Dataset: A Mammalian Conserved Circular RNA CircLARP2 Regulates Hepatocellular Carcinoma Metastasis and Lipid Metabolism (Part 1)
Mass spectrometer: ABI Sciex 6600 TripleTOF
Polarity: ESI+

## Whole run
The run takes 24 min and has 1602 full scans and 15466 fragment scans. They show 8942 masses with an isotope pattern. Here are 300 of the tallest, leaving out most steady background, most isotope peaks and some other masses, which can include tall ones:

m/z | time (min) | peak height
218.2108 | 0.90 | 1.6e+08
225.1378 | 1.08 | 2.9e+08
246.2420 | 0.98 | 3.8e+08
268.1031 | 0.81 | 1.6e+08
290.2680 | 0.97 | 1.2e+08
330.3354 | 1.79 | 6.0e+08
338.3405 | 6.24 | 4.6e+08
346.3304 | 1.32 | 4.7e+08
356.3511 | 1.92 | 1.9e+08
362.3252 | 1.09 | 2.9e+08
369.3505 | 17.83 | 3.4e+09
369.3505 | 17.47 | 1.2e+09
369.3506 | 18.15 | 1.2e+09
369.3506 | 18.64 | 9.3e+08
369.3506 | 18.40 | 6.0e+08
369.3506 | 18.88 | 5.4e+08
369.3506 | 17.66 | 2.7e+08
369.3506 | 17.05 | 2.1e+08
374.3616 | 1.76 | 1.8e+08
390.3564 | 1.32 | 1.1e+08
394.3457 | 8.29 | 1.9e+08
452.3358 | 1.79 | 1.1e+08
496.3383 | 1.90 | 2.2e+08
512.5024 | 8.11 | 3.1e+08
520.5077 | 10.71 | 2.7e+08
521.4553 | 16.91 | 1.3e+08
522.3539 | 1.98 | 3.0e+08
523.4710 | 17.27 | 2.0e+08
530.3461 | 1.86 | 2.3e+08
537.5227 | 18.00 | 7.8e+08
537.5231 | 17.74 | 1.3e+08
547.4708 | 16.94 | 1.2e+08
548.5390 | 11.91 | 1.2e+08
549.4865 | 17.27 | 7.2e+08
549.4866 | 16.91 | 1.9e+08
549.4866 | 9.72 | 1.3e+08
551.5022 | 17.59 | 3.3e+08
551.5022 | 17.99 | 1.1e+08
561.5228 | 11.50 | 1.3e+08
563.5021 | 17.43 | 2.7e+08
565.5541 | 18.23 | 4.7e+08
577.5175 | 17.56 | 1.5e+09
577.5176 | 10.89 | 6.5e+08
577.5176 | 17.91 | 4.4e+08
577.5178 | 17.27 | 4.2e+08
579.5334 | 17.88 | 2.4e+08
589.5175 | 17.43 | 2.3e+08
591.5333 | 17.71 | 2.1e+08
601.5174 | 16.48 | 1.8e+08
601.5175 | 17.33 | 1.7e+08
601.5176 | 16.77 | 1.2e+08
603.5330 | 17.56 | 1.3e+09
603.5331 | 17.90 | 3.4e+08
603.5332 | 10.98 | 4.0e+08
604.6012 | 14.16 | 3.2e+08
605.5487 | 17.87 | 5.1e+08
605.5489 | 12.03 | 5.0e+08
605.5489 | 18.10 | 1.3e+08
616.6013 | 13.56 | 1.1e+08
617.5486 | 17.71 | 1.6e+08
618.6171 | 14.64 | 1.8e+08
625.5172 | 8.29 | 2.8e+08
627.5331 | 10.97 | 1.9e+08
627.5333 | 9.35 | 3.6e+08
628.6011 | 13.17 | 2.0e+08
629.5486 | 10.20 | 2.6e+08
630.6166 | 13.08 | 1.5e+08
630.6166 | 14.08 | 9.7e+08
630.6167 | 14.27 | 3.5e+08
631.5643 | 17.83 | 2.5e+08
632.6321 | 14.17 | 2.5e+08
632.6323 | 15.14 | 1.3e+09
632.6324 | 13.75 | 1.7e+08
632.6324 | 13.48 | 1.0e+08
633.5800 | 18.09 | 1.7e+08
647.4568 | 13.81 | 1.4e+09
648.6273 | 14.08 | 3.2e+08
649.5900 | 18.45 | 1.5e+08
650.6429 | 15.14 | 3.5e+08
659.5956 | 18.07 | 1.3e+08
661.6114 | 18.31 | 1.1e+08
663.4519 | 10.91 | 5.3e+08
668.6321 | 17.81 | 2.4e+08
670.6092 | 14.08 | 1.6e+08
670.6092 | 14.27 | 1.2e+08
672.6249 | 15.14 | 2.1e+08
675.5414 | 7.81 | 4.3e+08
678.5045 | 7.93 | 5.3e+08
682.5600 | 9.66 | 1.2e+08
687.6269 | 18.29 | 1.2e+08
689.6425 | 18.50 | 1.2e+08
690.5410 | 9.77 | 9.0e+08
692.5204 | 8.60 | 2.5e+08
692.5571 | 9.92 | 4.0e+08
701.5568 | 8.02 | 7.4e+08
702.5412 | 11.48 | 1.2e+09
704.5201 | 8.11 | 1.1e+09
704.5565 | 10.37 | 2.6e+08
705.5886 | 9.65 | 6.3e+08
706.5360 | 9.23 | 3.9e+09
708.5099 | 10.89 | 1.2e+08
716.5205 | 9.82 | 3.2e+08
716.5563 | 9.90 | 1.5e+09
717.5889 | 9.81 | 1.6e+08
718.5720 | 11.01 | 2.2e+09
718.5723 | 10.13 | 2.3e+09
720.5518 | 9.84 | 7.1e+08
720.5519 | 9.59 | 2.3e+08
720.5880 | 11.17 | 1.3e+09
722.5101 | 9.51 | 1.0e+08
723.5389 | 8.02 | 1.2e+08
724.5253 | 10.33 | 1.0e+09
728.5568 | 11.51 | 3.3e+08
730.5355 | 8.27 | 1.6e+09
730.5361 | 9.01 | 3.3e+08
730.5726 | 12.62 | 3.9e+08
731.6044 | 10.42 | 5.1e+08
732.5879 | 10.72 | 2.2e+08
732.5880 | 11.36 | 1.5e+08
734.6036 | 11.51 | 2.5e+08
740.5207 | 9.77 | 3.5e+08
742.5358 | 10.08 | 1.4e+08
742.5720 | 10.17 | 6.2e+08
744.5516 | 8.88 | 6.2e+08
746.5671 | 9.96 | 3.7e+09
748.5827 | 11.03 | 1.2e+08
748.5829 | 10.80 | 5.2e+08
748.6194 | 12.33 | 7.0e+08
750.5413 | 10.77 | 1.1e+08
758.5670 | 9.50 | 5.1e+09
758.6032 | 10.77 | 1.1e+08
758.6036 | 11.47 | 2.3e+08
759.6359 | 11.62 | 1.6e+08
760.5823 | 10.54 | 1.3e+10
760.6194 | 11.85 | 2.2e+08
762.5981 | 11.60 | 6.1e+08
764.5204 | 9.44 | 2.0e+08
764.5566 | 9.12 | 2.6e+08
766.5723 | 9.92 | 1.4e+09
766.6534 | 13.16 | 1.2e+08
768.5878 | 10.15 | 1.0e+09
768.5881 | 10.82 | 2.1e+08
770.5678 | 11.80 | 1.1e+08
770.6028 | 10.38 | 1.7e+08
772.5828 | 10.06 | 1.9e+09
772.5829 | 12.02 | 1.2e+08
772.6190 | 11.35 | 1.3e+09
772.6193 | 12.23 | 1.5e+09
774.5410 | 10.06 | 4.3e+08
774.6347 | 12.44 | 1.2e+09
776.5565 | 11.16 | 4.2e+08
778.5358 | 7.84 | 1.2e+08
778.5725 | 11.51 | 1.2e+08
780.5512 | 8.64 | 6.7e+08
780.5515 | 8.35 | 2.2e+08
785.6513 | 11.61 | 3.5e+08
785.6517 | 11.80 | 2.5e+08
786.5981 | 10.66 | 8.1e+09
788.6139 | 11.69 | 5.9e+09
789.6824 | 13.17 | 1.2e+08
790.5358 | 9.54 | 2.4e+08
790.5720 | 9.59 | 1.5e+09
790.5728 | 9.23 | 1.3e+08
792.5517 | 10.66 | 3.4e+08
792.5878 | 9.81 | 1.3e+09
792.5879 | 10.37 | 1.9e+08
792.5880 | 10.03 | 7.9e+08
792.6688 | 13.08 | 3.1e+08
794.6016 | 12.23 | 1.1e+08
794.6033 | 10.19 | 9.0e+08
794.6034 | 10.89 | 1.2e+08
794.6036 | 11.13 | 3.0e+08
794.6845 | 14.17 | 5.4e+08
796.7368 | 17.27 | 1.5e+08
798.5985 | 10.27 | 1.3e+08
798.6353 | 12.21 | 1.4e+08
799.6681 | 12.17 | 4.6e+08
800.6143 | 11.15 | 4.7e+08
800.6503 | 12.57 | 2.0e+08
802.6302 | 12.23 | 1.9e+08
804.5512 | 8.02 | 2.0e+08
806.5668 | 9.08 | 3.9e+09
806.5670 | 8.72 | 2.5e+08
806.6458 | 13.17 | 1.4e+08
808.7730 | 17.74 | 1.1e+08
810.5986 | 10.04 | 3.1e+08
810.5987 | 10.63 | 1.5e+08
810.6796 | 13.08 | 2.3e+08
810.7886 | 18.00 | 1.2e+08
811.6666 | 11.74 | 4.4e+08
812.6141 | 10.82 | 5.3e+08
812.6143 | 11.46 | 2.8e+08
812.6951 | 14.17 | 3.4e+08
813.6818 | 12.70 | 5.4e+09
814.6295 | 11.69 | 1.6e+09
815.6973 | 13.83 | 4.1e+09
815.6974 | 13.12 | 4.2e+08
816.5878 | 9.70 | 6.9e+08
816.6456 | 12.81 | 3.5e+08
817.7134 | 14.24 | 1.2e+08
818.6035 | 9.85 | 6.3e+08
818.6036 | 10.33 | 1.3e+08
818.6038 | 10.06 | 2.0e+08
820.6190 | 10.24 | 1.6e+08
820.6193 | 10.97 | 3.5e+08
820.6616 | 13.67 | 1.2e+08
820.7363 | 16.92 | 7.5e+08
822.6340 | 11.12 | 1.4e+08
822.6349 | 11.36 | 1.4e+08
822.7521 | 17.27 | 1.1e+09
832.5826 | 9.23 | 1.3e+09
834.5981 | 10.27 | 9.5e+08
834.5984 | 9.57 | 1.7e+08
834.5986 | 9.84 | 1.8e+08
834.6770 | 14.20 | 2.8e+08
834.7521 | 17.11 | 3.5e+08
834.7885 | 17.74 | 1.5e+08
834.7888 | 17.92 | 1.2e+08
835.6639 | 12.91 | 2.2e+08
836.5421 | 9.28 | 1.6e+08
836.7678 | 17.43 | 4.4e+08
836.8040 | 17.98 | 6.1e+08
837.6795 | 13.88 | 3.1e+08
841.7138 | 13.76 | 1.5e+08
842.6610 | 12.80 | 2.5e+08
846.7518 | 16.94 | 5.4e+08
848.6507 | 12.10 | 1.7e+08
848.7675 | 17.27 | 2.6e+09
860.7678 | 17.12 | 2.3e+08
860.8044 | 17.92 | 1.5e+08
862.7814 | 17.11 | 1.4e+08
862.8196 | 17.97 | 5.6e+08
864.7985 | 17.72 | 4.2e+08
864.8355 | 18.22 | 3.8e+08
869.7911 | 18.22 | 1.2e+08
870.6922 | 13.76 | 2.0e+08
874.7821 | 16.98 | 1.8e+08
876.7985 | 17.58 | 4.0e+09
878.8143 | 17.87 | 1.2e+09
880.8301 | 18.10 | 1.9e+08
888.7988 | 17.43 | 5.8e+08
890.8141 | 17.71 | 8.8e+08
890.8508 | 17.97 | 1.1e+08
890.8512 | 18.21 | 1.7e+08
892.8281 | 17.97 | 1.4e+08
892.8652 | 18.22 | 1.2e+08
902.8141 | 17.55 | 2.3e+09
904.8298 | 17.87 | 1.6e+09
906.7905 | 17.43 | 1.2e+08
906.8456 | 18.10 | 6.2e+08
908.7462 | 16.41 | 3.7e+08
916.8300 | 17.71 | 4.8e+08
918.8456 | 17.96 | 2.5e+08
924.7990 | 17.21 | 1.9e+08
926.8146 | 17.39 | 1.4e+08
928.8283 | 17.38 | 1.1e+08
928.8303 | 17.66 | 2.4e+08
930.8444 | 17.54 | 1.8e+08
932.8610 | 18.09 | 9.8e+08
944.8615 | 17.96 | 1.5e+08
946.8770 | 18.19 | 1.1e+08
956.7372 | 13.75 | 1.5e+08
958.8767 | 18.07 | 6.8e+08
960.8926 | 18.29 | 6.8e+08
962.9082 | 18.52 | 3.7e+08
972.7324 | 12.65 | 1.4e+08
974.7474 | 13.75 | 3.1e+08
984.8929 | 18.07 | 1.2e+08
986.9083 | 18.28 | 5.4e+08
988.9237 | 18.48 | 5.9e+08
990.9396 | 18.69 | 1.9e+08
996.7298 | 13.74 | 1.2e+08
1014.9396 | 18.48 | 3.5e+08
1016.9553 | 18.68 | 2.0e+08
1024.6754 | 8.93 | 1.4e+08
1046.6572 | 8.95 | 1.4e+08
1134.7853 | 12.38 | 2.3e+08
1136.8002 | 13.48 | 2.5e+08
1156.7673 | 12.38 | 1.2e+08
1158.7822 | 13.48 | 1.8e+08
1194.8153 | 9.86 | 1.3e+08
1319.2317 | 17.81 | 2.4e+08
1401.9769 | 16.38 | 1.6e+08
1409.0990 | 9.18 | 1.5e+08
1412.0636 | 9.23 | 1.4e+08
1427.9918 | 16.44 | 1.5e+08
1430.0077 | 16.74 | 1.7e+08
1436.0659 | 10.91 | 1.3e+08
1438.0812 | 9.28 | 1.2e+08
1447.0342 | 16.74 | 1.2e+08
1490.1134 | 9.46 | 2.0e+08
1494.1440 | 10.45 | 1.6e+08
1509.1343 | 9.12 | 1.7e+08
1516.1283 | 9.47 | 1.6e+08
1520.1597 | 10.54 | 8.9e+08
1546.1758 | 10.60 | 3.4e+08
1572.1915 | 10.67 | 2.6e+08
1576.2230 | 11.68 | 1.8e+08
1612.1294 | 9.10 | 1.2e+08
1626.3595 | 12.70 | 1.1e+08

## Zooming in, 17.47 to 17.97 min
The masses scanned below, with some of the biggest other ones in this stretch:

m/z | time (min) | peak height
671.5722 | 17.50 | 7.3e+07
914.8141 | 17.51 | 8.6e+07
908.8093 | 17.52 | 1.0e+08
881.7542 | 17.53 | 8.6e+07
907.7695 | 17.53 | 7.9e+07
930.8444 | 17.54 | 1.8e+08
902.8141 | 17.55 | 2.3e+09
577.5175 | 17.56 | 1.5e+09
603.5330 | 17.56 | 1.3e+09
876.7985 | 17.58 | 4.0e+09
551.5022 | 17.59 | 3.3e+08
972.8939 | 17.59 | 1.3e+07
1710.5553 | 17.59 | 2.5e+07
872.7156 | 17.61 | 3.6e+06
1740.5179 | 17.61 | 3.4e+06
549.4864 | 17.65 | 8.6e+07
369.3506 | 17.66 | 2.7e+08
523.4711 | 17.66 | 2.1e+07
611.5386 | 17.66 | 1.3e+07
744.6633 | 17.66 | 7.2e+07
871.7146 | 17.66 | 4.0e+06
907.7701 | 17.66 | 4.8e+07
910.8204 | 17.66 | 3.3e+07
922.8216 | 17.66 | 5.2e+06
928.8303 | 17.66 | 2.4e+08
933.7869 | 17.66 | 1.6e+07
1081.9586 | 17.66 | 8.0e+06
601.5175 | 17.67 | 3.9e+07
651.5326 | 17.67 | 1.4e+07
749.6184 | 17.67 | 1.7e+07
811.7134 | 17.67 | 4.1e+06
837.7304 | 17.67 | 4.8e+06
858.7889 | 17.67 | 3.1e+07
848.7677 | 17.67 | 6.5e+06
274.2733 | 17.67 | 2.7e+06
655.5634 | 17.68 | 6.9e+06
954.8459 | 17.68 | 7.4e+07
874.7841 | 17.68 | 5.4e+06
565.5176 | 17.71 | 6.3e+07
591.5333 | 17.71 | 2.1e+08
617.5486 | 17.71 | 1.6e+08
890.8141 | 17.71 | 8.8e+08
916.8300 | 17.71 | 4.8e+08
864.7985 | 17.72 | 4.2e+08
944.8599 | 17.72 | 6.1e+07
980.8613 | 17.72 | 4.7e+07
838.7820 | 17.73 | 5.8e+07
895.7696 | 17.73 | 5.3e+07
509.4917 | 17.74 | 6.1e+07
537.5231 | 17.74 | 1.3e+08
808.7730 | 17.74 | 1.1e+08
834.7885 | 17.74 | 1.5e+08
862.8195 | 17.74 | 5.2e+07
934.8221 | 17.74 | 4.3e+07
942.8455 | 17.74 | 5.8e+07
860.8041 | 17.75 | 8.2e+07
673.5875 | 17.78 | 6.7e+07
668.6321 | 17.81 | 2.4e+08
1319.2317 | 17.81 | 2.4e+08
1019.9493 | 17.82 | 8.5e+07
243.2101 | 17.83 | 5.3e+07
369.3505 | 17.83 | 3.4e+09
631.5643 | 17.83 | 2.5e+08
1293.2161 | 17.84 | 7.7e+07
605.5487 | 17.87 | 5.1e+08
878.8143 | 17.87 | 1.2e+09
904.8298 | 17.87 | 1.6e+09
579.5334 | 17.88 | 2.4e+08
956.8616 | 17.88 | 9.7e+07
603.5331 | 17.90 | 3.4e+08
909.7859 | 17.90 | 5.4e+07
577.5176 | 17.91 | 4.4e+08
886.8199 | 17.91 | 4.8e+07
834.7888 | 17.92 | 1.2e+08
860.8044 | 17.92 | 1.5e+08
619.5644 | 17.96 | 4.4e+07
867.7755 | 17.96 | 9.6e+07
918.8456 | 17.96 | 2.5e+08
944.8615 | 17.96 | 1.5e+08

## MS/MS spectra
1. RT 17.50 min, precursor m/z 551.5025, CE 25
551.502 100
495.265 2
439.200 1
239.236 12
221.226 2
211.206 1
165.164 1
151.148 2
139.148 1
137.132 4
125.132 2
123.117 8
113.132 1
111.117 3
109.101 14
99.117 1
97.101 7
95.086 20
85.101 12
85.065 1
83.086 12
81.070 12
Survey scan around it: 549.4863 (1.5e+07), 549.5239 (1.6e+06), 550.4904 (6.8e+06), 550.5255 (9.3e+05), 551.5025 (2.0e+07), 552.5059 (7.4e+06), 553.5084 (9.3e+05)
Ion formula probably C35H67O4+. (p = 0.70). Class: Glycerolipids.
Assigned peaks:
551.502 precursor
239.236 C16H31O+
221.226 C16H29+
165.164 C12H21+
151.148 C11H19+
137.132 C10H17+
125.132 C9H17+
123.117 C9H15+
111.117 C8H15+
109.101 C8H13+
99.117 C7H15+
97.101 C7H13+
95.086 C7H11+
85.101 C6H13+
83.086 C6H11+
81.070 C6H9+

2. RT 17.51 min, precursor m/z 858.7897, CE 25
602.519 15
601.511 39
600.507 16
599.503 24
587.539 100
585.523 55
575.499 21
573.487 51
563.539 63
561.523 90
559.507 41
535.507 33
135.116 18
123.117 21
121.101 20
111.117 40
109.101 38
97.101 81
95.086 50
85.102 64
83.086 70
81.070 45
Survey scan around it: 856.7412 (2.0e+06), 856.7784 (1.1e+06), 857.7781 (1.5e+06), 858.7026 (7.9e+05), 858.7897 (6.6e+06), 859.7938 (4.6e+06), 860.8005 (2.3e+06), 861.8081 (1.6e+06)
Ion formula probably C55H104NO5+.
Assigned peaks:
587.539 C39H71O3+
585.523 C39H69O3+
573.487 C37H65O4+
563.539 C37H71O3+
561.523 C37H69O3+
135.116 C10H15+
123.117 C9H15+
121.101 C9H13+
111.117 C8H15+
109.101 C8H13+
97.101 C7H13+
95.086 C7H11+
85.102 C6H13+
83.086 C6H11+
81.070 C6H9+

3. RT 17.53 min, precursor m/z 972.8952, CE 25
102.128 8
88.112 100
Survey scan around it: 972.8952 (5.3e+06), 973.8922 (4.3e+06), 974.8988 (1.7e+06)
Ion formula probably C62H118NO6+. (p = 0.59)

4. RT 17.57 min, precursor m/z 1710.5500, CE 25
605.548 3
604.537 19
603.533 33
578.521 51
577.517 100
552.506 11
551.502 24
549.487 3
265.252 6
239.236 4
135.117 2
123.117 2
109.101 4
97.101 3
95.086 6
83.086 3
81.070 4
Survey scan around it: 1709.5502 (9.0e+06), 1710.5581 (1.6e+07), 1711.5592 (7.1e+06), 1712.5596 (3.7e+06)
Ion formula probably C112H205O10+. Another ion of the same compound would help confirm this. Much of the strong signal is not assigned to this ion.

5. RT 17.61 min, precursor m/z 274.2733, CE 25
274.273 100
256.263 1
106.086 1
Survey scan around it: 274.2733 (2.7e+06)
The ion is C16H36NO2+. Another ion of the same compound would help confirm this. (p = 0.98).
Assigned peaks:
274.273 precursor
256.263 C16H34NO+ (loss of H2O)
106.086 C4H12NO2+ (loss of C12H24)

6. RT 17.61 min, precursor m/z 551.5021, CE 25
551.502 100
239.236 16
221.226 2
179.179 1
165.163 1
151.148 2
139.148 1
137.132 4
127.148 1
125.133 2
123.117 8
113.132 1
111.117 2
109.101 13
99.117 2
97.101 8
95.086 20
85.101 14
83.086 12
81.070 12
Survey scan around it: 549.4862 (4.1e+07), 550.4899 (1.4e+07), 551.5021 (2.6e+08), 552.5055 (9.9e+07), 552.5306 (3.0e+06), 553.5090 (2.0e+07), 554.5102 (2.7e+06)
The ion is C35H67O4+. (p = 1.00). Class: Glycerolipids.
Assigned peaks:
551.502 precursor
239.236 C16H31O+
221.226 C16H29+
151.148 C11H19+
137.132 C10H17+
125.133 C9H17+
123.117 C9H15+
111.117 C8H15+
109.101 C8H13+
99.117 C7H15+
97.101 C7H13+
95.086 C7H11+
85.101 C6H13+
83.086 C6H11+
81.070 C6H9+

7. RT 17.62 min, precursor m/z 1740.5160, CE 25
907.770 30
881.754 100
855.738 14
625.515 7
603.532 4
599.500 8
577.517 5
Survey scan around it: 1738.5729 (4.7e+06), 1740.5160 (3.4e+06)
The ion is C110H204NaO12+. Another ion of the same compound would help confirm this. Much of the strong signal is not assigned to this ion.

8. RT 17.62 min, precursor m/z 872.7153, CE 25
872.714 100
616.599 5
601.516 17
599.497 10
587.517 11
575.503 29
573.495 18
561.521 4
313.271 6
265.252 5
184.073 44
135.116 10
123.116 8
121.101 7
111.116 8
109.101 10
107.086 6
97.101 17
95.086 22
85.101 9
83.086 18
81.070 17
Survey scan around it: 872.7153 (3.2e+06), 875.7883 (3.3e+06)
Fragments with one fitting formula: 123.116 C9H15+, 121.101 C9H13+, 111.116 C8H15+, 109.101 C8H13+, 107.086 C8H11+, 97.101 C7H13+, 95.086 C7H11+, 85.101 C6H13+, 83.086 C6H11+, 81.070 C6H9+.

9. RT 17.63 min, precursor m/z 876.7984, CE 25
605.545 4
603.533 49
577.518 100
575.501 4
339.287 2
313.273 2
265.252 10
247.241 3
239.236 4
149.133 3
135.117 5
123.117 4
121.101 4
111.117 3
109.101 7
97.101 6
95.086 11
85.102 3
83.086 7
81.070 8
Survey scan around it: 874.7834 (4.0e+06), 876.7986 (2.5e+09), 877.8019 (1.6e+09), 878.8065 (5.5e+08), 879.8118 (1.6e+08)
triacylglycerol; TG 52:2; C55H102O6; [M+NH4]+.
Assigned peaks:
603.533 C39H71O4+
577.518 C37H69O4+
265.252 C18H33O+
135.117 C10H15+
121.101 C9H13+
109.101 C8H13+
97.101 C7H13+
95.086 C7H11+
83.086 C6H11+
81.070 C6H9+

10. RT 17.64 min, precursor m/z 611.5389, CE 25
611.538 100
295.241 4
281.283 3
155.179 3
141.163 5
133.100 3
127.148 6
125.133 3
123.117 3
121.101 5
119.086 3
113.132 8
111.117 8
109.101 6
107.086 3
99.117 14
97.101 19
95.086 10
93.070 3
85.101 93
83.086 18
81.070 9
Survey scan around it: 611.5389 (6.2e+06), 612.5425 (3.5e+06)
Ion formula probably C41H71O3+.
Assigned peaks:
611.538 precursor
141.163 C10H21+
127.148 C9H19+
121.101 C9H13+
113.132 C8H17+
111.117 C8H15+
109.101 C8H13+
99.117 C7H15+
97.101 C7H13+
95.086 C7H11+
85.101 C6H13+
83.086 C6H11+
81.070 C6H9+

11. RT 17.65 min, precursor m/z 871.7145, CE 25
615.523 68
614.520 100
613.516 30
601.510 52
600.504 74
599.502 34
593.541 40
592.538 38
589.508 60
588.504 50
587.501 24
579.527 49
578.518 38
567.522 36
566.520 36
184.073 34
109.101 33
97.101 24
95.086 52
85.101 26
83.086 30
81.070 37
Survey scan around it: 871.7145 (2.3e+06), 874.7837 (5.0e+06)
Fragments with one fitting formula: 109.101 C8H13+, 97.101 C7H13+, 95.086 C7H11+, 85.101 C6H13+, 83.086 C6H11+, 81.070 C6H9+.

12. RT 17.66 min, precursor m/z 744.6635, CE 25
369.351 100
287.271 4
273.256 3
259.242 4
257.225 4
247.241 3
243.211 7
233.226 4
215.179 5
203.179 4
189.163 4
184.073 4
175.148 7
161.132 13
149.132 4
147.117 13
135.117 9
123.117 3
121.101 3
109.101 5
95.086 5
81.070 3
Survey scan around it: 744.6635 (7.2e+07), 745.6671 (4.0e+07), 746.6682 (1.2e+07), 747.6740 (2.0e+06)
[M+NH4]+ of CE 24:5, C51H82O2 (rule-based lipid annotation).
Assigned peaks:
369.351 C27H45+
243.211 C18H27+
233.226 C17H29+
215.179 C16H23+
189.163 C14H21+
175.148 C13H19+
161.132 C12H17+
149.132 C11H17+
147.117 C11H15+
135.117 C10H15+
109.101 C8H13+
95.086 C7H11+

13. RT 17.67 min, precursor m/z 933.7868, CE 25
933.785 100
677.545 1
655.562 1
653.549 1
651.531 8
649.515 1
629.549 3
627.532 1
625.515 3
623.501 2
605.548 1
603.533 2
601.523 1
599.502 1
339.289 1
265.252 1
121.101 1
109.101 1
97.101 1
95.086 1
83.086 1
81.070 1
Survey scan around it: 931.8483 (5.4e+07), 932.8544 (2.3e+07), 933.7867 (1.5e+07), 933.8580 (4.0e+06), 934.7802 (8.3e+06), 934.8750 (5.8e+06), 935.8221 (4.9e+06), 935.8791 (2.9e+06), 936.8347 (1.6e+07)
Likely formula C59H106O6 ([M+Na]+, ion C59H106NaO6+). (p = 0.75). Class: Glycerolipids.
Assigned peaks:
933.785 precursor
655.562 C41H76NaO4+
651.531 C41H72NaO4+
627.532 C39H72NaO4+
625.515 C39H70NaO4+
623.501 C39H68NaO4+
605.548 C37H74NaO4+
603.533 C37H72NaO4+
339.289 C21H39O3+
265.252 C18H33O+
121.101 C9H13+
109.101 C8H13+
97.101 C7H13+
95.086 C7H11+
83.086 C6H11+
81.070 C6H9+

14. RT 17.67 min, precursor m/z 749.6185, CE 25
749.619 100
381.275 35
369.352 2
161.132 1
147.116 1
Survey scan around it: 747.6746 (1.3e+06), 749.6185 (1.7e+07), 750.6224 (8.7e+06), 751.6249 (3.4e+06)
Comes out with scan 12, and the two masses fit one molecule, C51H82O2, as [M+NH4]+ there and [M+Na]+ here. Likely the lipid CE 24:5 (C51H82O2, [M+Na]+). Another ion of the same compound would help confirm this. (p = 0.70).
Assigned peaks:
749.619 precursor
381.275 C24H38NaO2+
369.352 C27H45+

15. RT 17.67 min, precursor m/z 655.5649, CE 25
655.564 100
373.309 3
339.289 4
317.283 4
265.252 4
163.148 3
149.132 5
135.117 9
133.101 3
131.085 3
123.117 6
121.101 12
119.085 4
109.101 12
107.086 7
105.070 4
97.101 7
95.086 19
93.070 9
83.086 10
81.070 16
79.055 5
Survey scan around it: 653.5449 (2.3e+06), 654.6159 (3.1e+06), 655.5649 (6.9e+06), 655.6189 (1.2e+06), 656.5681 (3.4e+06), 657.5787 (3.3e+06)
Ion formula probably C43H75O4+. (p = 0.75).
Assigned peaks:
655.564 precursor
339.289 C21H39O3+
265.252 C18H33O+
163.148 C12H19+
149.132 C11H17+
135.117 C10H15+
133.101 C10H13+
131.085 C10H11+
123.117 C9H15+
121.101 C9H13+
119.085 C9H11+
109.101 C8H13+
107.086 C8H11+
105.070 C8H9+
97.101 C7H13+
95.086 C7H11+
93.070 C7H9+
83.086 C6H11+
81.070 C6H9+
79.055 C6H7+

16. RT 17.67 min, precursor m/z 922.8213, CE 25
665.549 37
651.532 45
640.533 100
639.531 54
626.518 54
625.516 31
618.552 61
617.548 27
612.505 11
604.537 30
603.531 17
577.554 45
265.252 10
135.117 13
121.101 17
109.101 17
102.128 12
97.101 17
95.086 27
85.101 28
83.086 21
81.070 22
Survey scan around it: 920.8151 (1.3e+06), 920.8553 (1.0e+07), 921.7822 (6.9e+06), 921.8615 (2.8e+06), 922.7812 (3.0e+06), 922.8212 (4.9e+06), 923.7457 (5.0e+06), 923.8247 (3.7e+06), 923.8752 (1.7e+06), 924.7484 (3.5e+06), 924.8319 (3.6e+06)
Fragments with one fitting formula: 135.117 C10H15+, 121.101 C9H13+, 109.101 C8H13+, 102.128 C6H16N+, 97.101 C7H13+, 95.086 C7H11+, 85.101 C6H13+, 83.086 C6H11+, 81.070 C6H9+.

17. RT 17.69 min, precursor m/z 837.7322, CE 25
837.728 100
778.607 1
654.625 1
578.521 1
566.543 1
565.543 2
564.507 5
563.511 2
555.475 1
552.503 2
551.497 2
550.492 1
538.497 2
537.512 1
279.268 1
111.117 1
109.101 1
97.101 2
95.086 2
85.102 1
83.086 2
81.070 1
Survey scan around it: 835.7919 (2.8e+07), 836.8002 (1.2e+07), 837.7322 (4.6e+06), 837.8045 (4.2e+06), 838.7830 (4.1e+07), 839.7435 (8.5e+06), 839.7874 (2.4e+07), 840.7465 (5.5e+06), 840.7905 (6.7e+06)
Fragments with one fitting formula: 111.117 C8H15+, 109.101 C8H13+, 97.101 C7H13+, 95.086 C7H11+, 85.102 C6H13+, 83.086 C6H11+, 81.070 C6H9+.

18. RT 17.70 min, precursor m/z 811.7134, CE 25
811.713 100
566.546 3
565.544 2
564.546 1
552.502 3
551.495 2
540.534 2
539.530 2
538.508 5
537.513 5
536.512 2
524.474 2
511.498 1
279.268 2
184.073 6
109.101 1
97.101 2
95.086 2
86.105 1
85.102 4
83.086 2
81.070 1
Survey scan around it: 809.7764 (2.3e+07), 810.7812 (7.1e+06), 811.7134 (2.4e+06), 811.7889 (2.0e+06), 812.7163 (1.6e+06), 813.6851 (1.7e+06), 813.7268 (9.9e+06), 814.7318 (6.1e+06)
Fragments with one fitting formula: 109.101 C8H13+, 97.101 C7H13+, 95.086 C7H11+, 85.102 C6H13+, 83.086 C6H11+, 81.070 C6H9+.

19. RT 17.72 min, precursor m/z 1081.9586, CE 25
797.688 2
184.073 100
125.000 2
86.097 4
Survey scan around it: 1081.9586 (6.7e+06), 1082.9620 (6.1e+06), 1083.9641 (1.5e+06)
Ion formula probably C65H130N2O7P+. (p = 0.71).
Assigned peaks:
184.073 C5H15NO4P+

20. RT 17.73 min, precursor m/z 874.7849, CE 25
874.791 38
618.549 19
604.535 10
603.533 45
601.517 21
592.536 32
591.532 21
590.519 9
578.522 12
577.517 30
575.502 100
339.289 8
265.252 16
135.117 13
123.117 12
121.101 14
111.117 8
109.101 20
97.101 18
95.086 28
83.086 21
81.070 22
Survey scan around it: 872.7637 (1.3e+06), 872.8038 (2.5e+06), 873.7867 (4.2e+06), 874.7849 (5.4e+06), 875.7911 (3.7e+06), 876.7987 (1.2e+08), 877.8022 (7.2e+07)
triacylglycerol; TG 52:3; C55H100O6; [M+NH4]+.
Assigned peaks:
874.791 precursor
575.502 C37H67O4+
339.289 C21H39O3+
135.117 C10H15+
123.117 C9H15+
121.101 C9H13+
111.117 C8H15+
109.101 C8H13+
97.101 C7H13+
95.086 C7H11+
83.086 C6H11+
81.070 C6H9+

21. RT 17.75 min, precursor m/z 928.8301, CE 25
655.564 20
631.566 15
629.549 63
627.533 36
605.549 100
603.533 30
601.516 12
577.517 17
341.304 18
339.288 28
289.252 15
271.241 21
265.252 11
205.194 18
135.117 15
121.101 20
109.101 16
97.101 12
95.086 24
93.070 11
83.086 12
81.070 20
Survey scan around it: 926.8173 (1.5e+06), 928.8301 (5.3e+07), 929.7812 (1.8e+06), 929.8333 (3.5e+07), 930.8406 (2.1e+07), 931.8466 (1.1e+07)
Comes out with scan 13, and the two masses fit one molecule, C59H106O6, as [M+Na]+ there and [M+NH4]+ here. Lipid: TG 56:4 (C59H106O6, [M+NH4]+). Sum composition; the individual chains are not resolved.
Assigned peaks:
631.566 C41H75O4+
629.549 C41H73O4+
605.549 C39H73O4+
341.304 C21H41O3+
339.288 C21H39O3+
289.252 C20H33O+
271.241 C20H31+
265.252 C18H33O+
205.194 C15H25+
135.117 C10H15+
121.101 C9H13+
109.101 C8H13+
97.101 C7H13+
95.086 C7H11+
93.070 C7H9+
83.086 C6H11+
81.070 C6H9+

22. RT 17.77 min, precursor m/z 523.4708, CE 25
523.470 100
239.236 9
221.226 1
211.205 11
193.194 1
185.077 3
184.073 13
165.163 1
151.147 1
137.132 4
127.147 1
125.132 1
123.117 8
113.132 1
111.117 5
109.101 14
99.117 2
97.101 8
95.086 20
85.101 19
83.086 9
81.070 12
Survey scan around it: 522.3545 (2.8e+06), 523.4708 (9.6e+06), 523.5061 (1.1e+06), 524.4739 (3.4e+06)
Precursor ion composition C33H63O4+; no structure assigned.
Assigned peaks:
523.470 precursor
239.236 C16H31O+
221.226 C16H29+
211.205 C14H27O+
137.132 C10H17+
125.132 C9H17+
123.117 C9H15+
113.132 C8H17+
111.117 C8H15+
109.101 C8H13+
99.117 C7H15+
97.101 C7H13+
95.086 C7H11+
85.101 C6H13+
83.086 C6H11+
81.070 C6H9+

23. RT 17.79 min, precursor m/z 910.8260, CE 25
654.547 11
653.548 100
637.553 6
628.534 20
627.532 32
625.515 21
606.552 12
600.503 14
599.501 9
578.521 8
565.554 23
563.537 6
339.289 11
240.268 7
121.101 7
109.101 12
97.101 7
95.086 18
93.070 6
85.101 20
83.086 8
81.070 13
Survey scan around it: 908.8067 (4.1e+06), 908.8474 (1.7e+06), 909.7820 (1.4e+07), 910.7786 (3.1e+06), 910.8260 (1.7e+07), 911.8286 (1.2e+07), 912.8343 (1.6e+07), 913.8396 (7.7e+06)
Fragments with one fitting formula: 121.101 C9H13+, 109.101 C8H13+, 97.101 C7H13+, 95.086 C7H11+, 93.070 C7H9+, 85.101 C6H13+, 83.086 C6H11+, 81.070 C6H9+.

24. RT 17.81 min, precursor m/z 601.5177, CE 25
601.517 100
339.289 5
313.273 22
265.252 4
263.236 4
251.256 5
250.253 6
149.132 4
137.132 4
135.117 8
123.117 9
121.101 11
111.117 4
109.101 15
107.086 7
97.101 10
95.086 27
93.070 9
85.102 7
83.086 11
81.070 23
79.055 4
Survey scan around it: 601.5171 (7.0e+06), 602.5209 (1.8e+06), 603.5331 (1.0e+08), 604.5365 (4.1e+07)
The ion is C39H69O4+. (p = 1.00). Class: Glycerolipids.
Assigned peaks:
601.517 precursor
339.289 C21H39O3+
313.273 C19H37O3+
265.252 C18H33O+
149.132 C11H17+
137.132 C10H17+
135.117 C10H15+
123.117 C9H15+
121.101 C9H13+
111.117 C8H15+
109.101 C8H13+
107.086 C8H11+
97.101 C7H13+
95.086 C7H11+
93.070 C7H9+
85.102 C6H13+
83.086 C6H11+
81.070 C6H9+
79.055 C6H7+

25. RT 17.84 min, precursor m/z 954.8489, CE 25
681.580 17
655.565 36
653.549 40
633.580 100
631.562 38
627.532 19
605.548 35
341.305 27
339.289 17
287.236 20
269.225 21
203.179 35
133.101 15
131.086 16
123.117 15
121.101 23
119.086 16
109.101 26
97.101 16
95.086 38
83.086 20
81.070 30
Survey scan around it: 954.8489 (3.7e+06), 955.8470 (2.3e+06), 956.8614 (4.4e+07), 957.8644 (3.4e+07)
Lipid: TG 58:5 (C61H108O6, [M+NH4]+).
Assigned peaks:
681.580 C45H77O4+
655.565 C43H75O4+
653.549 C43H73O4+
633.580 C41H77O4+
341.305 C21H41O3+
339.289 C21H39O3+
287.236 C20H31O+
203.179 C15H23+
133.101 C10H13+
131.086 C10H11+
123.117 C9H15+
121.101 C9H13+
119.086 C9H11+
109.101 C8H13+
97.101 C7H13+
95.086 C7H11+
83.086 C6H11+
81.070 C6H9+

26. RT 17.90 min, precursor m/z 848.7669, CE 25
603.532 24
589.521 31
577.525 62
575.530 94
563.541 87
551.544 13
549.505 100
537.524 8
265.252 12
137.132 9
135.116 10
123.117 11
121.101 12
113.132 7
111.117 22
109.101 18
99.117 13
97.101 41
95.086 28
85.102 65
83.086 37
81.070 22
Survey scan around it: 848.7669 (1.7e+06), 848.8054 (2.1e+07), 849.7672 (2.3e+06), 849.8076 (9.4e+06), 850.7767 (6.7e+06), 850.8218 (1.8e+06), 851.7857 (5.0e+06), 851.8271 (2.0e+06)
Fragments with one fitting formula: 137.132 C10H17+, 135.116 C10H15+, 123.117 C9H15+, 121.101 C9H13+, 113.132 C8H17+, 111.117 C8H15+, 109.101 C8H13+, 99.117 C7H15+, 97.101 C7H13+, 95.086 C7H11+, 85.102 C6H13+, 83.086 C6H11+, 81.070 C6H9+. The spectrum may be mixed.

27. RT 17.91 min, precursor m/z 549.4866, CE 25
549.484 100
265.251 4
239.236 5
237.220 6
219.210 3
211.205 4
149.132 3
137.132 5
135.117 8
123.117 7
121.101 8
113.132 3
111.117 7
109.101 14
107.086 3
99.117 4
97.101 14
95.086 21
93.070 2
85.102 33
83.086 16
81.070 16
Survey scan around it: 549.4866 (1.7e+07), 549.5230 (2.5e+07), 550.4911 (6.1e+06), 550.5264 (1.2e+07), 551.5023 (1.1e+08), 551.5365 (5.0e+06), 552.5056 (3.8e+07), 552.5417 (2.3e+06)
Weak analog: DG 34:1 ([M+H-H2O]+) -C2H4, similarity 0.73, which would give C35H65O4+. Candidate ion formulas, none certain: C35H65O4+ 0.91. Assuming C35H65O4+: fragments: 239.236 C16H31O+, 237.220 C16H29O+, 219.210 C16H27+, 211.205 C14H27O+, 149.132 C11H17+, 137.132 C10H17+, 135.117 C10H15+, 123.117 C9H15+, 121.101 C9H13+, 113.132 C8H17+, 111.117 C8H15+, 109.101 C8H13+, 107.086 C8H11+, 99.117 C7H15+, 97.101 C7H13+, 95.086 C7H11+, 93.070 C7H9+, 85.102 C6H13+, 83.086 C6H11+, 81.070 C6H9+. The spectrum may be mixed.

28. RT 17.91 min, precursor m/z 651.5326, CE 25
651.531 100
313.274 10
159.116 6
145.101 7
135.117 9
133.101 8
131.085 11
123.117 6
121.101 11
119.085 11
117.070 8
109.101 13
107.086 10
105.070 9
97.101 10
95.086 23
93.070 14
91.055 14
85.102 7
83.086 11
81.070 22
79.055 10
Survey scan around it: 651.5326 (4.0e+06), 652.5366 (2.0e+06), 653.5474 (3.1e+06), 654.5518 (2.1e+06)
Likely formula C43H72O5 ([M+H-H2O]+, ion C43H71O4+). (p = 0.87). Class: Glycerolipids.
Assigned peaks:
651.531 precursor
313.274 C19H37O3+
159.116 C12H15+
145.101 C11H13+
135.117 C10H15+
133.101 C10H13+
131.085 C10H11+
123.117 C9H15+
121.101 C9H13+
119.085 C9H11+
117.070 C9H9+
109.101 C8H13+
107.086 C8H11+
105.070 C8H9+
97.101 C7H13+
95.086 C7H11+
93.070 C7H9+
91.055 C7H7+
85.102 C6H13+
83.086 C6H11+
81.070 C6H9+
79.055 C6H7+

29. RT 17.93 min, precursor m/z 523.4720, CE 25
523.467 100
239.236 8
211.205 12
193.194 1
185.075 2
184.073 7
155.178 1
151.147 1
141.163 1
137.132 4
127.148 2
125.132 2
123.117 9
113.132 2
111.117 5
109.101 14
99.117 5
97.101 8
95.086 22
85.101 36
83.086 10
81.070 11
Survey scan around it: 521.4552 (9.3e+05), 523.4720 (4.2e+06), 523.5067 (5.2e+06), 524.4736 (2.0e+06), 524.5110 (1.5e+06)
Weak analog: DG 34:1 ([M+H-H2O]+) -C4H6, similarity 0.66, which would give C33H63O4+. Candidate ion formulas, none certain: C33H63O4+ 0.58. Top candidate: [M+H]+ of C33H62O4. Assuming C33H63O4+: fragment formulas: 239.236 C16H31O+, 211.205 C14H27O+, 137.132 C10H17+, 127.148 C9H19+, 125.132 C9H17+, 123.117 C9H15+, 113.132 C8H17+, 111.117 C8H15+, 109.101 C8H13+, 99.117 C7H15+, 97.101 C7H13+, 95.086 C7H11+, 85.101 C6H13+, 83.086 C6H11+, 81.070 C6H9+. The spectrum may be mixed.

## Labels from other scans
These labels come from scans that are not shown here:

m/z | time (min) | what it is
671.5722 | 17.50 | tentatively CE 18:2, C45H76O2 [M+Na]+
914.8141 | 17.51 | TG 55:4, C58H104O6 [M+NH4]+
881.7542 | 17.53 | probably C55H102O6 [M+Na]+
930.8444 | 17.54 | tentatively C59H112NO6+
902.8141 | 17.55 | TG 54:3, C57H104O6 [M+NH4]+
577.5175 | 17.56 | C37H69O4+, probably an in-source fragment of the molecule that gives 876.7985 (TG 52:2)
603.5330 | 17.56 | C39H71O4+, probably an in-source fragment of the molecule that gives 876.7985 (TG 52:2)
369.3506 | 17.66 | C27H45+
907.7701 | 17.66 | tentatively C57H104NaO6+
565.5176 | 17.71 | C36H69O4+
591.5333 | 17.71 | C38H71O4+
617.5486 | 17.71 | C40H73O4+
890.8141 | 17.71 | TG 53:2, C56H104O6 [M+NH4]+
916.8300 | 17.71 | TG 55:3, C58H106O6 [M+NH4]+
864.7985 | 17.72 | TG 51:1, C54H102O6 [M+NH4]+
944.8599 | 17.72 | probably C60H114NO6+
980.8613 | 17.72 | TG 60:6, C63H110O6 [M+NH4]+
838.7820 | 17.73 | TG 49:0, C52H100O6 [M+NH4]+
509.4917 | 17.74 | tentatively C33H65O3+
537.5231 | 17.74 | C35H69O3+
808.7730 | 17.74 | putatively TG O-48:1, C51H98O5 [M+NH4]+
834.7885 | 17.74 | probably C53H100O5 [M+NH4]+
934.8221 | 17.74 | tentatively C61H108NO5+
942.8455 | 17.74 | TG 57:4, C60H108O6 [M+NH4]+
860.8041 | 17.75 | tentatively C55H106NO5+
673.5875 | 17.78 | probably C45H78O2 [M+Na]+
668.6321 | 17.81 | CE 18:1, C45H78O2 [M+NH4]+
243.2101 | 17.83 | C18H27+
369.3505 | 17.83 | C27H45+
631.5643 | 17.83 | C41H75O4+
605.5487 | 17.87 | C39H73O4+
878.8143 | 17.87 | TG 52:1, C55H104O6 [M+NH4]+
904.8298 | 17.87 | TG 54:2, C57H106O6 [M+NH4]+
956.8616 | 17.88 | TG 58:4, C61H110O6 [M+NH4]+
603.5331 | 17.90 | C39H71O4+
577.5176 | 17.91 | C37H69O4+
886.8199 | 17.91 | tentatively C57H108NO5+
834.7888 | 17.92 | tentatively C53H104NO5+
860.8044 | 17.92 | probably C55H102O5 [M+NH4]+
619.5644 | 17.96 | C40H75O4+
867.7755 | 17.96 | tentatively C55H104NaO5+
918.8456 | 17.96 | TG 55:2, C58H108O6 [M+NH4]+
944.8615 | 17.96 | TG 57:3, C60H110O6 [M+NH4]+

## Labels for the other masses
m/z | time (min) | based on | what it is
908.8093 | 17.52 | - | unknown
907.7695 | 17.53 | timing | probably [M+Na]+ of the molecule that gives 902.8141 (TG 54:3)
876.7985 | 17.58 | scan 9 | TG 52:2, C55H102O6 [M+NH4]+
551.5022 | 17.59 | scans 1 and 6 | tentatively C35H67O4+
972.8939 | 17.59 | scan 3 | tentatively C62H118NO6+
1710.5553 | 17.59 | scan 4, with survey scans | probably an isotope peak of 1709.5515, and not the ion that its scan alone suggests
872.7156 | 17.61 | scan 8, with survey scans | probably an isotope peak of 871.7146
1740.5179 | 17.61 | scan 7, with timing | probably [2M+Na]+ of the molecule that gives 876.7985 (TG 52:2)
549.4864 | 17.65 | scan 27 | unknown
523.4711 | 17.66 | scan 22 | C33H63O4+
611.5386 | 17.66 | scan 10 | tentatively C41H71O3+
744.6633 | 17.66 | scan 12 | CE 24:5, C51H82O2 [M+NH4]+
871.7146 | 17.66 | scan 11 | unknown
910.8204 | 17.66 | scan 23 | unknown
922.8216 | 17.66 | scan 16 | unknown
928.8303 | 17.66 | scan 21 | TG 56:4, C59H106O6 [M+NH4]+
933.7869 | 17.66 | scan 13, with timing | probably [M+Na]+ of the molecule that gives 928.8303 (TG 56:4)
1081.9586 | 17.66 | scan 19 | tentatively C65H130N2O7P+
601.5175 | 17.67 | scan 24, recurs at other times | C39H69O4+ (perhaps background, or a peak's tail)
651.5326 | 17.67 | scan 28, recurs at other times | probably C43H72O5 [M+H-H2O]+ (perhaps background, or a peak's tail)
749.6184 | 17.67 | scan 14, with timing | probably [M+Na]+ of the molecule that gives 744.6633 (CE 24:5)
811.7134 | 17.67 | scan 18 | unknown
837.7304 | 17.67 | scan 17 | unknown
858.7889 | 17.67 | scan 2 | tentatively C55H104NO5+
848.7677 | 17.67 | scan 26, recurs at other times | unknown (perhaps background, or a peak's tail)
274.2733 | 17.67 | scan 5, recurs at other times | probably C16H36NO2+ (perhaps background, or a peak's tail)
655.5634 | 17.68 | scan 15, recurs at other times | tentatively C43H75O4+ (perhaps background, or a peak's tail)
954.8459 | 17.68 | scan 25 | TG 58:5, C61H108O6 [M+NH4]+
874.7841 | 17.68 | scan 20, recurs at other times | TG 52:3, C55H100O6 [M+NH4]+ (perhaps background, or a peak's tail)
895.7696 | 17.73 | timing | probably [M+Na]+ of the molecule that gives 890.8141 (TG 53:2)
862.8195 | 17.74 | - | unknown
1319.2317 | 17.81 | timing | probably [2M+NH4]+ of the molecule that gives 668.6321 (CE 18:1)
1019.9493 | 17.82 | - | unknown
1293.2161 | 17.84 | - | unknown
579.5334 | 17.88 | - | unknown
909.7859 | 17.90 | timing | probably [M+Na]+ of the molecule that gives 904.8298 (TG 54:2)

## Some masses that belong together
- At 17.55 min, 2 masses probably come from one molecule, TG 54:3 (C57H104O6): 902.8141 [M+NH4]+ and 907.7695 [M+Na]+.
- At 17.58 min, 4 masses probably come from one molecule, TG 52:2 (C55H102O6): 876.7985 [M+NH4]+, 1740.5179 [2M+Na]+, 577.5175 fragment and 603.5330 fragment.
- At 17.66 min, 2 masses probably come from one molecule, TG 56:4 (C59H106O6): 928.8303 [M+NH4]+ and 933.7869 [M+Na]+.
- At 17.66 min, 2 masses probably come from one molecule, CE 24:5 (C51H82O2): 744.6633 [M+NH4]+ and 749.6184 [M+Na]+.
- At 17.71 min, 2 masses probably come from one molecule, TG 53:2 (C56H104O6): 890.8141 [M+NH4]+ and 895.7696 [M+Na]+.
- At 17.81 min, 2 masses probably come from one molecule, CE 18:1 (C45H78O2): 668.6321 [M+NH4]+ and 1319.2317 [2M+NH4]+.
- At 17.87 min, 2 masses probably come from one molecule, TG 54:2 (C57H106O6): 904.8298 [M+NH4]+ and 909.7859 [M+Na]+.